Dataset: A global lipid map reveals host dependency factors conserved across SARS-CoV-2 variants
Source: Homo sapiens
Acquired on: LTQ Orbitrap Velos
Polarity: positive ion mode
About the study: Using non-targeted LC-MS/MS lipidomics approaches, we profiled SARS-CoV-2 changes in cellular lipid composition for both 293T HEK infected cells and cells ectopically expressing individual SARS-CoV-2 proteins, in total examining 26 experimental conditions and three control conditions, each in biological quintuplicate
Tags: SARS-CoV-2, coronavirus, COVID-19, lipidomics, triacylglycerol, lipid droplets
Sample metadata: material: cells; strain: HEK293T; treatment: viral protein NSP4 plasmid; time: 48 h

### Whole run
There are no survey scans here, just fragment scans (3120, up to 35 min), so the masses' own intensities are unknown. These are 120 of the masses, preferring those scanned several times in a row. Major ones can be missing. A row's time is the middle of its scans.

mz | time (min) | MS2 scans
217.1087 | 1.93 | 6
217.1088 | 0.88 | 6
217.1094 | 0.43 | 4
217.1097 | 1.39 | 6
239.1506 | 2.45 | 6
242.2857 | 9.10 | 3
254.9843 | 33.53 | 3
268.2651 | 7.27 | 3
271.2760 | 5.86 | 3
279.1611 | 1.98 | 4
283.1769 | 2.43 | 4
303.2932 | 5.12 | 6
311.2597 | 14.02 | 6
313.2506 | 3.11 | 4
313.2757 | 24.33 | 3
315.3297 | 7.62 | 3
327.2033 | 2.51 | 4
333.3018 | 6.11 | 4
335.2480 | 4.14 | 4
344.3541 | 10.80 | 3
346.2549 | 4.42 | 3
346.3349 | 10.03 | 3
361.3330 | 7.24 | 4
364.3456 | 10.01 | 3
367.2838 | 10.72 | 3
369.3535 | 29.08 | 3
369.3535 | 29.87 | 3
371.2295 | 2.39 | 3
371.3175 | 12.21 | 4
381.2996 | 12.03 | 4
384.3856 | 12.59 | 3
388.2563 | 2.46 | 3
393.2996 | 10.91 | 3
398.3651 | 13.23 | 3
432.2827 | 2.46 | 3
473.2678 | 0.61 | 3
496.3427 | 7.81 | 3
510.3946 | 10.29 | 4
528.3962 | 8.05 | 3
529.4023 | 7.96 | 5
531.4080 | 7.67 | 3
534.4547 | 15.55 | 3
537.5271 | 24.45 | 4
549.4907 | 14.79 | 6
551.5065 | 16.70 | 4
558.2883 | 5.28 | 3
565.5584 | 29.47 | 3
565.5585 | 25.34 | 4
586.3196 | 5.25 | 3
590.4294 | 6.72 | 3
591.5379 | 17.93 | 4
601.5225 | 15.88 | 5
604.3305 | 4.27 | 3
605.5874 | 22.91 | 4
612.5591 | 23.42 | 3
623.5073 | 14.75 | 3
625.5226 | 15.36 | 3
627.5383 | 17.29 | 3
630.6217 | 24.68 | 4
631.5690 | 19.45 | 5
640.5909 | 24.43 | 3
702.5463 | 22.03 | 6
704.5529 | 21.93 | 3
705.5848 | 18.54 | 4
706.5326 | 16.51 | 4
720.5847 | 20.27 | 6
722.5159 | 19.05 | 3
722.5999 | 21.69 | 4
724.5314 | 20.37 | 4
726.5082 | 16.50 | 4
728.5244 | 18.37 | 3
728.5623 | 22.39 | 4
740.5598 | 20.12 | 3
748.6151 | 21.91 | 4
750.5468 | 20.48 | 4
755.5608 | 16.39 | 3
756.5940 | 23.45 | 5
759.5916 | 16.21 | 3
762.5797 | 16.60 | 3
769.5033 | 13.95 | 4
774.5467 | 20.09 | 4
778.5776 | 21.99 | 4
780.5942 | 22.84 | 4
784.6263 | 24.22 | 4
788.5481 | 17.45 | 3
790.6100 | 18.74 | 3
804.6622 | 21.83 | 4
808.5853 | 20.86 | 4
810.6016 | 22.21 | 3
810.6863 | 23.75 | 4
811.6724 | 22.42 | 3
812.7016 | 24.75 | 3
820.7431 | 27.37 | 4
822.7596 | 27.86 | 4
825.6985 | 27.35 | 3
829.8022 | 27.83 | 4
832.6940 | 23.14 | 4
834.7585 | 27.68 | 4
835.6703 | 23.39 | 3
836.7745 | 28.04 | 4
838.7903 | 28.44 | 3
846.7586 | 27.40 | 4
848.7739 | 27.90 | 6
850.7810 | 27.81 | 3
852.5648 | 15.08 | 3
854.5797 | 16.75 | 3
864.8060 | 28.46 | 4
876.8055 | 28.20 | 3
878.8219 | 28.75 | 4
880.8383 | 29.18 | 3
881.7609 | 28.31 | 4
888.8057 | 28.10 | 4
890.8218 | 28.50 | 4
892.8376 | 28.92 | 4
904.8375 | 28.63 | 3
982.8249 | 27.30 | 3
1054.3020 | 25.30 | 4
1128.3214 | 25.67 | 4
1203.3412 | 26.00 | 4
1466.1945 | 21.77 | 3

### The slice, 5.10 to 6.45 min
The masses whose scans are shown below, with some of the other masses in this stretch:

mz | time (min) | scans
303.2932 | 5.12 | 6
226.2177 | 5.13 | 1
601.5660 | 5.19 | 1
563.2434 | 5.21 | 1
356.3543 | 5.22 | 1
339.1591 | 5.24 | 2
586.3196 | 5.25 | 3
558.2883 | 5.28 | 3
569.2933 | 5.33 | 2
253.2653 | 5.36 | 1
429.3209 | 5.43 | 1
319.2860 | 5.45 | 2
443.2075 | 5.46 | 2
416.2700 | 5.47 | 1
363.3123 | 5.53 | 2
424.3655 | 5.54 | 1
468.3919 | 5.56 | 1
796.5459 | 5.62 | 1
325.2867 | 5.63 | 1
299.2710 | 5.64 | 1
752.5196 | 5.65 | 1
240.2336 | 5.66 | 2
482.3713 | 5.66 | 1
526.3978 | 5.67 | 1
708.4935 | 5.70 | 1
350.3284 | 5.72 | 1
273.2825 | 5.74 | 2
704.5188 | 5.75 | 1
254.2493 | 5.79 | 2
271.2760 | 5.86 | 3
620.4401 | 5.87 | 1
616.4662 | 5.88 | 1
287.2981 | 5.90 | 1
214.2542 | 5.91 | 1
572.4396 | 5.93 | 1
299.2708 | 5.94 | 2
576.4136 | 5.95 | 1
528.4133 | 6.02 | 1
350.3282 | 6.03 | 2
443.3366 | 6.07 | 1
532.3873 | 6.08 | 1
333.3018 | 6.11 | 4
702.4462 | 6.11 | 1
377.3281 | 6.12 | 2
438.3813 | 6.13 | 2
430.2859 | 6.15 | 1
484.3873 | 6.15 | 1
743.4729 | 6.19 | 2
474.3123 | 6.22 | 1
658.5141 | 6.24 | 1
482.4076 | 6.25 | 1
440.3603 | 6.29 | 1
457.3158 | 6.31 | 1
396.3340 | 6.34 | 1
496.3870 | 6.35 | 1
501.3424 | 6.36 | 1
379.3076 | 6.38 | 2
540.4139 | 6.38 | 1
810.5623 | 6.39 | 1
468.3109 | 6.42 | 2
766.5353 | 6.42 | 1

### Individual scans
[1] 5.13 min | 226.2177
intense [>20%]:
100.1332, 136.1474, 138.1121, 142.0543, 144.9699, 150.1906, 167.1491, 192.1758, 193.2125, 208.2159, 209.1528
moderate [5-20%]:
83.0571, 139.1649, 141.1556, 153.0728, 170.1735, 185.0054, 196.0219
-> Best ion formula, uncertain: C14H28NO+. This scan alone may not settle the call. Some main peaks are unassigned, so the spectrum may be mixed.

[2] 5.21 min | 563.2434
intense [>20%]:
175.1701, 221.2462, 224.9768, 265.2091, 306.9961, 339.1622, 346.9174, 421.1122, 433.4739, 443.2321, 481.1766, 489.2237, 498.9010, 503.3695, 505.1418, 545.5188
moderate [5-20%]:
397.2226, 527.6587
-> Best ion formula, uncertain: C34H36NaO6+. Another ion of the same compound would help confirm this. Some main peaks are unassigned, so the spectrum may be mixed.

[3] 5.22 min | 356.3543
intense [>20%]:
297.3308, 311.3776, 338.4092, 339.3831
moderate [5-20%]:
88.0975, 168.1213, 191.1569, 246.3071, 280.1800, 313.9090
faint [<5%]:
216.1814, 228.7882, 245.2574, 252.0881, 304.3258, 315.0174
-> Best ion formula, uncertain: C22H46NO2+. Some main peaks are unassigned, so the spectrum may be mixed.

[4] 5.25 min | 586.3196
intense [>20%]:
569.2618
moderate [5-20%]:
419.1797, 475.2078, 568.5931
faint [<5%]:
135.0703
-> Ion formula C36H44NO6+; adduct and structure open. This scan alone may not settle the call. Some main peaks are unassigned, so the spectrum may be mixed.

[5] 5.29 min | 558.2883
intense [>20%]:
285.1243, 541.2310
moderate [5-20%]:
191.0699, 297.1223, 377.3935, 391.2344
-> Ion formula C34H40NO6+; adduct and structure open. This scan alone may not settle the call. Some main peaks are unassigned, so the spectrum may be mixed.

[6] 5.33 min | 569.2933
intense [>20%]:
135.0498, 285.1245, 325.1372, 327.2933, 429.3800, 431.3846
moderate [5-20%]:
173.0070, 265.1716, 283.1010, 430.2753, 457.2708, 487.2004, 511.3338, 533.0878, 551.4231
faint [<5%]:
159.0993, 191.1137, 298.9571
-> Best ion formula, uncertain: C36H41O6+. This scan alone may not settle the call. Some main peaks are unassigned, so the spectrum may be mixed.

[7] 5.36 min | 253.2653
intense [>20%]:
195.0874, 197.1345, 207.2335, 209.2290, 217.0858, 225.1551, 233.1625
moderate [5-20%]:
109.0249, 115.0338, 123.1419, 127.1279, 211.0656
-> Best ion formula, uncertain: C16H33N2+. Another ion of the same compound would help confirm this. Some main peaks are unassigned, so the spectrum may be mixed.

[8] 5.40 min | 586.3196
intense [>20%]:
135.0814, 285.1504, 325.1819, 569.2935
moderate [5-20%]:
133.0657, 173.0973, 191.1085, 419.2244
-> Ion formula C36H44NO6+; adduct and structure open. Estimated probability 0.98. Likely class: Benzene and substituted derivatives.
Annotated peaks: 569.2935 = C36H41O6+ loss of NH3; 419.2244 = C27H31O4+; 325.1819 = C21H25O3+; 285.1504 = C18H21O3+; 191.1085 = C12H15O2+; 173.0973 = C12H13O+; 135.0814 = C9H11O+; 133.0657 = C9H9O+

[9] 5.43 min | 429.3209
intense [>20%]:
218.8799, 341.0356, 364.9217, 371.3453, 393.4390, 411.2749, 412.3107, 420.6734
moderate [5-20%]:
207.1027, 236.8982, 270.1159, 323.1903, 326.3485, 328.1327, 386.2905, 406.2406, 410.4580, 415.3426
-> Best ion formula, uncertain: C22H46NaO6+. Another ion of the same compound would help confirm this. Some main peaks are unassigned, so the spectrum may be mixed.

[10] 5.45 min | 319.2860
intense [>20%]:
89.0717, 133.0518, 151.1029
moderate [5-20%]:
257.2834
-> Ion formula C18H39O4+; adduct and structure open. This scan alone may not settle the call. Some main peaks are unassigned, so the spectrum may be mixed.

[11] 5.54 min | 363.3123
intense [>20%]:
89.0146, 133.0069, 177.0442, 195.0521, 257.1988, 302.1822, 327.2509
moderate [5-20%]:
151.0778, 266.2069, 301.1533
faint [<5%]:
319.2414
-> Ion formula C20H43O5+; adduct and structure open. This scan alone may not settle the call. Some main peaks are unassigned, so the spectrum may be mixed.

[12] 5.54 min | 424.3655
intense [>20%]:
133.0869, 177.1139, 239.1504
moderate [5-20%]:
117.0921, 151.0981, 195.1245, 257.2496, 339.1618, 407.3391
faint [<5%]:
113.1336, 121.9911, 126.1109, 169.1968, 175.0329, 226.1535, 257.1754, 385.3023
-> [M+NH4]+ of C22H46O6; probably Laureth-5, CCCCCCCCCCCCOCCOCCOCCOCCOCCO or a near isomer. Estimated probability 0.90.
Annotated peaks: 407.3391 = C22H47O6+ loss of NH3; 239.1504 = C10H23O6+; 195.1245 = C8H19O5+; 169.1968 = C12H25+; 151.0981 = C6H15O4+; 117.0921 = C6H13O2+
Chance of each structure for C22H46O6 [M+NH4]+: Laureth-5, CCCCCCCCCCCCOCCOCCOCCOCCOCCO, p=0.39; something else, p=0.61

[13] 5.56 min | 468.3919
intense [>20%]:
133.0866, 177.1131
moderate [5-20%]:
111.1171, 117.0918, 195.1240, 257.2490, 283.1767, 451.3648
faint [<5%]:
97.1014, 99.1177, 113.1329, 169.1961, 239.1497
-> Tentatively Hexaethylene glycol monododecyl ether, CCCCCCCCCCCCOCCOCCOCCOCCOCCOCCO or a related isomer (C24H50O7, [M+NH4]+). Estimated probability 0.52.
Annotated peaks: 451.3648 = C24H51O7+ loss of NH3; 283.1767 = C12H27O7+; 257.2490 = C16H33O2+; 239.1497 = C10H23O6+; 195.1240 = C8H19O5+; 117.0918 = C6H13O2+; 113.1329 = C8H17+; 111.1171 = C8H15+; 99.1177 = C7H15+; 97.1014 = C7H13+
Chance of each structure for C24H50O7 [M+NH4]+: Hexaethylene glycol monododecyl ether, CCCCCCCCCCCCOCCOCCOCCOCCOCCOCCO, p=0.34; something else, p=0.66

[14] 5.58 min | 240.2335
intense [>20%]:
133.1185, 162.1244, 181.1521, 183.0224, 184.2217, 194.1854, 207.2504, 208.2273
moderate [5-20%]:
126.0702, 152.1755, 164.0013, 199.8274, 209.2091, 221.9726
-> Best ion formula, uncertain: C15H30NO+. This scan alone may not settle the call. Some main peaks are unassigned, so the spectrum may be mixed.

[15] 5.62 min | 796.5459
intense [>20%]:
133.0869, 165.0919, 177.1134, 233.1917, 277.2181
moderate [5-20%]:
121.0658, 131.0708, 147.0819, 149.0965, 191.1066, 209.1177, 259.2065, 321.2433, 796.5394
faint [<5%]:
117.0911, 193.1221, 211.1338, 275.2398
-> C40H78NO14+; most likely C40H74O14 as [M+NH4]+. No structure assigned. Estimated probability 0.91.
Annotated peaks: 796.5394 = precursor; 321.2433 = C20H33O3+; 277.2181 = C18H29O2+; 259.2065 = C18H27O+; 233.1917 = C16H25O+; 209.1177 = C12H17O3+; 177.1134 = C8H17O4+; 165.0919 = C10H13O2+; 149.0965 = C10H13O+; 147.0819 = C10H11O+; 133.0869 = C6H13O3+; 131.0708 = C6H11O3+; 121.0658 = C8H9O+; 117.0911 = C6H13O2+
Chance of each structure for C40H74O14 [M+NH4]+: Triton X-100.13, CC(C)(C)CC(C)(C)c1ccc(OCCOCCOCCOCCOCCOCCOCCOCCOCCOCCOCCOCCOCCO)cc1, p=0.46; CCCCCCCCc1ccc(OCCOCCOCCOCCOCCOCCOCCOCCOCCOCCOCCOCCOCCO)cc1, p=0.13; something else, p=0.41

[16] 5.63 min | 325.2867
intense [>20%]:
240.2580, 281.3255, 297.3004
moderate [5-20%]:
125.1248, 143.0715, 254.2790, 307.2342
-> Ion formula C19H37N2O2+; adduct and structure open. This scan alone may not settle the call. Estimated probability 0.97.

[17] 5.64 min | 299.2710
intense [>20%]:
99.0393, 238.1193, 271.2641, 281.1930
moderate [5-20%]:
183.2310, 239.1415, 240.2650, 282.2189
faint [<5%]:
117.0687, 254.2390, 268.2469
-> Best ion formula, uncertain: C17H35N2O2+. This scan alone may not settle the call. Some main peaks are unassigned, so the spectrum may be mixed.

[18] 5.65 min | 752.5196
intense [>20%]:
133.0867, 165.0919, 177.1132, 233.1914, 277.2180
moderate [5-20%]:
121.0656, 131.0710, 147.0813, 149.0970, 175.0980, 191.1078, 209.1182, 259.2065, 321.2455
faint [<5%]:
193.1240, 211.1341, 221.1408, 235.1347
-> Tentatively CC(C)(C)CC(C)(C)c1ccc(OCCOCCOCCOCCOCCOCCOCCOCCOCCOCCOCCOCCO)cc1 or a related isomer (C38H70O13, [M+NH4]+). Estimated probability 0.51.
Annotated peaks: 277.2180 = C18H29O2+; 259.2065 = C18H27O+; 235.1347 = C14H19O3+; 233.1914 = C16H25O+; 209.1182 = C12H17O3+; 191.1078 = C12H15O2+; 177.1132 = C8H17O4+; 175.0980 = C8H15O4+; 165.0919 = C10H13O2+; 149.0970 = C10H13O+; 147.0813 = C10H11O+; 133.0867 = C6H13O3+; 131.0710 = C6H11O3+; 121.0656 = C8H9O+
Chance of each structure for C38H70O13 [M+NH4]+: CC(C)(C)CC(C)(C)c1ccc(OCCOCCOCCOCCOCCOCCOCCOCCOCCOCCOCCOCCO)cc1, p=0.42; CCCCCCCCc1ccc(OCCOCCOCCOCCOCCOCCOCCOCCOCCOCCOCCOCCO)cc1, p=0.17; something else, p=0.41

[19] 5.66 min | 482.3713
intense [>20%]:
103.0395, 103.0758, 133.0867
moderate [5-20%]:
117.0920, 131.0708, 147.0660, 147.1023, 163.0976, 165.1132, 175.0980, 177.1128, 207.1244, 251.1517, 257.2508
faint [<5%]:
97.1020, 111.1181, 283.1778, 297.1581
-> C24H52NO8+; most likely C24H48O8 as [M+NH4]+. No structure assigned. Estimated probability 0.99.
Annotated peaks: 283.1778 = C12H27O7+; 207.1244 = C9H19O5+; 177.1128 = C8H17O4+; 175.0980 = C8H15O4+; 165.1132 = C7H17O4+; 163.0976 = C7H15O4+; 147.1023 = C7H15O3+; 147.0660 = C6H11O4+; 133.0867 = C6H13O3+; 131.0708 = C6H11O3+; 117.0920 = C6H13O2+; 111.1181 = C8H15+; 103.0758 = C5H11O2+; 103.0395 = C4H7O3+
Chance of each structure for C24H48O8 [M+NH4]+: 3,6,9,12,15,18-Hexaoxatriacontanoic acid, CCCCCCCCCCCCOCCOCCOCCOCCOCCOCC(=O)O, p=0.35; something else, p=0.65

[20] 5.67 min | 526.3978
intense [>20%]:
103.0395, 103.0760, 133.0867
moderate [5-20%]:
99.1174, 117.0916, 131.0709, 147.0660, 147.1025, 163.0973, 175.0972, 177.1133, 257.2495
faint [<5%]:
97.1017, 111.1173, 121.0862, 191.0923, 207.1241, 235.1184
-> C26H56NO9+; most likely C26H52O9 as [M+NH4]+. No structure assigned. Estimated probability 0.96.
Annotated peaks: 257.2495 = C16H33O2+; 235.1184 = C10H19O6+; 207.1241 = C9H19O5+; 177.1133 = C8H17O4+; 175.0972 = C8H15O4+; 163.0973 = C7H15O4+; 147.1025 = C7H15O3+; 147.0660 = C6H11O4+; 133.0867 = C6H13O3+; 131.0709 = C6H11O3+; 121.0862 = C5H13O3+; 117.0916 = C6H13O2+; 111.1173 = C8H15+; 103.0760 = C5H11O2+; 103.0395 = C4H7O3+; 99.1174 = C7H15+; 97.1017 = C7H13+

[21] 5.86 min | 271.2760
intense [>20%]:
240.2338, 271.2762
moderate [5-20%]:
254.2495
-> C16H35N2O+; most likely C16H34N2O as [M+H]+. No structure assigned. Estimated probability 0.99.
Annotated peaks: 271.2762 = precursor; 254.2495 = C16H32NO+ loss of NH3; 240.2338 = C15H30NO+ loss of CH5N
Chance of each structure for C16H34N2O [M+H]+: N-(3-aminopropyl)-N-methyldodecanamide, CCCCCCCCCCCC(=O)N(C)CCCN, p=0.15; N-[3-(methylamino)propyl]dodecanamide, CCCCCCCCCCCC(=O)NCCCNC, p=0.10; something else, p=0.75

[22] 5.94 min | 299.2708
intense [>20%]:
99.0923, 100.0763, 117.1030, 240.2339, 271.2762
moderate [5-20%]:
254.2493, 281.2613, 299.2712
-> C17H35N2O2+; most likely C17H34N2O2 as [M+H]+. No structure assigned. Estimated probability 0.94.
Annotated peaks: 299.2712 = precursor; 281.2613 = C17H33N2O+ loss of H2O; 271.2762 = C16H35N2O+ loss of CO; 254.2493 = C16H32NO+ loss of CH3NO; 240.2339 = C15H30NO+ loss of C2H5NO; 117.1030 = C5H13N2O+; 100.0763 = C5H10NO+; 99.0923 = C5H11N2+
Chance of each structure for C17H34N2O2 [M+H]+: CCCCCCCCCCCC(=O)NCCCN(C)C=O (in silico), p=0.08; CCCCCCCCCCCC(=O)NCCCCNC=O (in silico), p=0.03; something else, p=0.89

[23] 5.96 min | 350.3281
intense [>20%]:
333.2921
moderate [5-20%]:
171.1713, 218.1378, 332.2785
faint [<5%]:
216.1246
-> Best ion formula, uncertain: C19H44NO4+. Another ion of the same compound would help confirm this. Some main peaks are unassigned, so the spectrum may be mixed.

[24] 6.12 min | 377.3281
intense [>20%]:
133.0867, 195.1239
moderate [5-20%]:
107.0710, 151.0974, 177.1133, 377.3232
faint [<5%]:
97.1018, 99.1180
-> C21H45O5+; most likely C21H44O5 as [M+H]+. No structure assigned. Estimated probability 0.99. Likely class: Organooxygen compounds.
Annotated peaks: 195.1239 = C8H19O5+; 151.0974 = C6H15O4+; 107.0710 = C4H11O3+; 97.1018 = C7H13+

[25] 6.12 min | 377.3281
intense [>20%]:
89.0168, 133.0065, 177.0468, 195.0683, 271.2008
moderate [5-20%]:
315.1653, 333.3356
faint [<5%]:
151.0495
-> Ion formula C21H45O5+; adduct and structure open. This scan alone may not settle the call. Some main peaks are unassigned, so the spectrum may be mixed.

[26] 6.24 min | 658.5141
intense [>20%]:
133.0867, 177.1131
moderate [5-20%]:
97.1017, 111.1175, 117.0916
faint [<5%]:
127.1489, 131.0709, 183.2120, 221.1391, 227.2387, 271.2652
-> C33H72NO11+; most likely C33H68O11 as [M+NH4]+. No structure assigned. Estimated probability 0.96.
Annotated peaks: 271.2652 = C17H35O2+; 221.1391 = C10H21O5+; 177.1131 = C8H17O4+; 133.0867 = C6H13O3+; 131.0709 = C6H11O3+; 117.0916 = C6H13O2+; 111.1175 = C8H15+; 97.1017 = C7H13+
Chance of each structure for C33H68O11 [M+NH4]+: CC(C)CCCCCCCCCCOCCOCCOCCOCCOCCOCCOCCOCCOCCOCCO, p=0.24; C13-Alcohol-10-ethoxylate, CCCCCCCCCCCCCOCCOCCOCCOCCOCCOCCOCCOCCOCCOCCO, p=0.20; something else, p=0.56

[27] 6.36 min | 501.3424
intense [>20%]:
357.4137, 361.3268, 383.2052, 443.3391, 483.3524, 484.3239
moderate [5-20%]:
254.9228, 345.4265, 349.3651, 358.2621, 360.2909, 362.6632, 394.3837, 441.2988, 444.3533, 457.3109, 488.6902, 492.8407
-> Ion formula C25H50NaO8+; adduct and structure open. Another ion of the same compound would help confirm this.

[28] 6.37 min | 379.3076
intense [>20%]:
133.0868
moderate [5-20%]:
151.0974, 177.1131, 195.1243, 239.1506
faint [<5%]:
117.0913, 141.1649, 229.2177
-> Ion formula C20H43O6+; adduct and structure open. Estimated probability 1.00.
Annotated peaks: 239.1506 = C10H23O6+; 195.1243 = C8H19O5+; 177.1131 = C8H17O4+; 151.0974 = C6H15O4+; 141.1649 = C10H21+; 133.0868 = C6H13O3+

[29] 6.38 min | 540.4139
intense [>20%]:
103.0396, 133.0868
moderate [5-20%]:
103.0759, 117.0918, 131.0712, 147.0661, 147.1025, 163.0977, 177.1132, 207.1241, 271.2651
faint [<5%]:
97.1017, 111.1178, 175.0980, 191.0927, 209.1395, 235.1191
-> C27H58NO9+; most likely C27H54O9 as [M+NH4]+. No structure assigned. Estimated probability 0.96.
Annotated peaks: 271.2651 = C17H35O2+; 235.1191 = C10H19O6+; 207.1241 = C9H19O5+; 177.1132 = C8H17O4+; 175.0980 = C8H15O4+; 163.0977 = C7H15O4+; 147.1025 = C7H15O3+; 147.0661 = C6H11O4+; 133.0868 = C6H13O3+; 131.0712 = C6H11O3+; 117.0918 = C6H13O2+; 103.0759 = C5H11O2+; 103.0396 = C4H7O3+; 97.1017 = C7H13+
Chance of each structure for C27H54O9 [M+NH4]+: CCCCCCCCCCCCCOCCOCCOCCOCCOCCOCCOCC(=O)O, p=0.38; something else, p=0.62

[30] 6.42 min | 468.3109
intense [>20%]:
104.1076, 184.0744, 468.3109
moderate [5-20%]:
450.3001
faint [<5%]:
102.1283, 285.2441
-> Lipid: LPC 14:0 (C22H46NO7P, [M+H]+).
Annotated peaks: 468.3109 = precursor; 450.3001 = C22H45NO6P+ loss of H2O; 184.0744 = C5H15NO4P+; 104.1076 = C5H14NO+; 102.1283 = C6H16N+

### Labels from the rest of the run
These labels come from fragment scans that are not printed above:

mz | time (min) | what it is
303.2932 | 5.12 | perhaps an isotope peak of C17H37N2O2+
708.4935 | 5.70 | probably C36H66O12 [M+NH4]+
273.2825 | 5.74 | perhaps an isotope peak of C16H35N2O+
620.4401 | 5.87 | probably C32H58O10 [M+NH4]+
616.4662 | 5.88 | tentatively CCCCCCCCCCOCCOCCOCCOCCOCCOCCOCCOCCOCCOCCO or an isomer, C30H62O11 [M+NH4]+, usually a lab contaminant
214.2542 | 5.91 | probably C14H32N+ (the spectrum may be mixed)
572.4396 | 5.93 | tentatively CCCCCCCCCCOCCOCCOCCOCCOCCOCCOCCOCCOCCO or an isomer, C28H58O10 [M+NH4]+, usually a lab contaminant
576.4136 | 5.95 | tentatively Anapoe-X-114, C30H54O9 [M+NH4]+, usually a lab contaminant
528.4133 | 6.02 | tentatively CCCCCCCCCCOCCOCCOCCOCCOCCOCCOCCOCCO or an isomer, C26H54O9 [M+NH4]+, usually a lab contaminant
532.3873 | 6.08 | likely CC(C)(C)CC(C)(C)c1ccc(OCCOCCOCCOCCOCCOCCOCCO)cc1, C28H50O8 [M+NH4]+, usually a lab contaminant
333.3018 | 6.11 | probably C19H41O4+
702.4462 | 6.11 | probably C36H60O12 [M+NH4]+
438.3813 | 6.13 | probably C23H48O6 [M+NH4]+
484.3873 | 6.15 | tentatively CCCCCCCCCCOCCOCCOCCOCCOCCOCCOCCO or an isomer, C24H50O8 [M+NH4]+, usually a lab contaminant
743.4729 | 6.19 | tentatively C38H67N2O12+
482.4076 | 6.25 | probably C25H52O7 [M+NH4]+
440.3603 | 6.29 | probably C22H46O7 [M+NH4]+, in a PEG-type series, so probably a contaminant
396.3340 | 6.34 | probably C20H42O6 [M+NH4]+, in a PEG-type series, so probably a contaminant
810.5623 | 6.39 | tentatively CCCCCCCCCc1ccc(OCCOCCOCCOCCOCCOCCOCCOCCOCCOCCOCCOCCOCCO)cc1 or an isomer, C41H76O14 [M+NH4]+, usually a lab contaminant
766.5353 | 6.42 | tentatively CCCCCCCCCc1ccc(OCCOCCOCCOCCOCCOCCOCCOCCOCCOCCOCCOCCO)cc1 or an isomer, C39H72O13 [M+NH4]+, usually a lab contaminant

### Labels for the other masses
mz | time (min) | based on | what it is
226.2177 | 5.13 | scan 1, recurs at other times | tentatively C14H28NO+ (the spectrum may be mixed) (perhaps background, or a peak's tail)
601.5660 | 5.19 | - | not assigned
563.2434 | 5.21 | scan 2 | tentatively C34H36NaO6+ (the spectrum may be mixed)
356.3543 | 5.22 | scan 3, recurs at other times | tentatively C22H46NO2+ (the spectrum may be mixed) (perhaps background, or a peak's tail)
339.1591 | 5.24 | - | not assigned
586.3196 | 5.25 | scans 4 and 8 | probably C36H44NO6+ (the spectrum may be mixed)
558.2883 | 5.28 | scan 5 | probably C34H40NO6+ (the spectrum may be mixed)
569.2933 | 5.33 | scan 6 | tentatively C36H41O6+ (the spectrum may be mixed)
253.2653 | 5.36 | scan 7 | tentatively C16H33N2+ (the spectrum may be mixed)
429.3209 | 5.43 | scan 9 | tentatively C22H46NaO6+ (the spectrum may be mixed)
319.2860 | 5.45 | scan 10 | probably C18H39O4+ (the spectrum may be mixed)
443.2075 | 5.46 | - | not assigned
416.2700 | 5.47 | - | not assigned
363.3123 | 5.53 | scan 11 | probably C20H43O5+ (the spectrum may be mixed)
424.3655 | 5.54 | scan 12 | likely Laureth-5 or an isomer, C22H46O6 [M+NH4]+, usually a lab contaminant
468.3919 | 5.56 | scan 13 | tentatively Hexaethylene glycol monododecyl ether or an isomer, C24H50O7 [M+NH4]+, usually a lab contaminant
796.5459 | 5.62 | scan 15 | probably C40H74O14 [M+NH4]+
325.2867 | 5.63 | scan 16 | probably C19H37N2O2+
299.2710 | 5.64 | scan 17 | tentatively C17H35N2O2+ (the spectrum may be mixed)
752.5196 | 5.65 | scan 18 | tentatively CC(C)(C)CC(C)(C)c1ccc(OCCOCCOCCOCCOCCOCCOCCOCCOCCOCCOCCOCCO)cc1 or an isomer, C38H70O13 [M+NH4]+, usually a lab contaminant
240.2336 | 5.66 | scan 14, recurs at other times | tentatively C15H30NO+ (the spectrum may be mixed) (perhaps background, or a peak's tail)
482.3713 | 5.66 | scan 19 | probably C24H48O8 [M+NH4]+
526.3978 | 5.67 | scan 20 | probably C26H52O9 [M+NH4]+
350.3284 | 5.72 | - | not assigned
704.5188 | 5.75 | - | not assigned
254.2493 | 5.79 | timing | probably [M+H-NH3]+ of the molecule that gives 271.2760 (C16H34N2O)
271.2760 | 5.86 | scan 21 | probably C16H34N2O [M+H]+
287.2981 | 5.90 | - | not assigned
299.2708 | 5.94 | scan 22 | probably C17H34N2O2 [M+H]+
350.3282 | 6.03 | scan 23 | tentatively C19H44NO4+ (the spectrum may be mixed)
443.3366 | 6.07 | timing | probably [M+Na]+ of the molecule that gives 438.3813 (C23H48O6)
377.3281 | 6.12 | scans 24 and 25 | probably C21H44O5 [M+H]+
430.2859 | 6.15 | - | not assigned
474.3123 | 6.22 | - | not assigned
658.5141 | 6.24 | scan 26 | probably C33H68O11 [M+NH4]+
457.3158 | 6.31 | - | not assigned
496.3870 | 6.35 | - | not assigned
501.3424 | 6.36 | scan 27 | probably C25H50NaO8+
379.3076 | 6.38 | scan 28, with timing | probably [M+H]+ of the molecule that gives 396.3340 (C20H42O6), in a PEG-type series, so probably a contaminant
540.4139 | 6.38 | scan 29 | probably C27H54O9 [M+NH4]+
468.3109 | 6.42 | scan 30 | LPC 14:0, C22H46NO7P [M+H]+

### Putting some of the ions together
- At 5.86 min, 2 masses probably come from one molecule, C16H34N2O: 271.2760 [M+H]+ and 254.2493 [M+H-NH3]+.
- At 6.13 min, 2 masses probably come from one molecule, C23H48O6: 438.3813 [M+NH4]+ and 443.3366 [M+Na]+.
- At 6.34 min, 2 masses probably come from one molecule, C20H42O6, in a PEG-type series, so probably a contaminant: 396.3340 [M+NH4]+ and 379.3076 [M+H]+.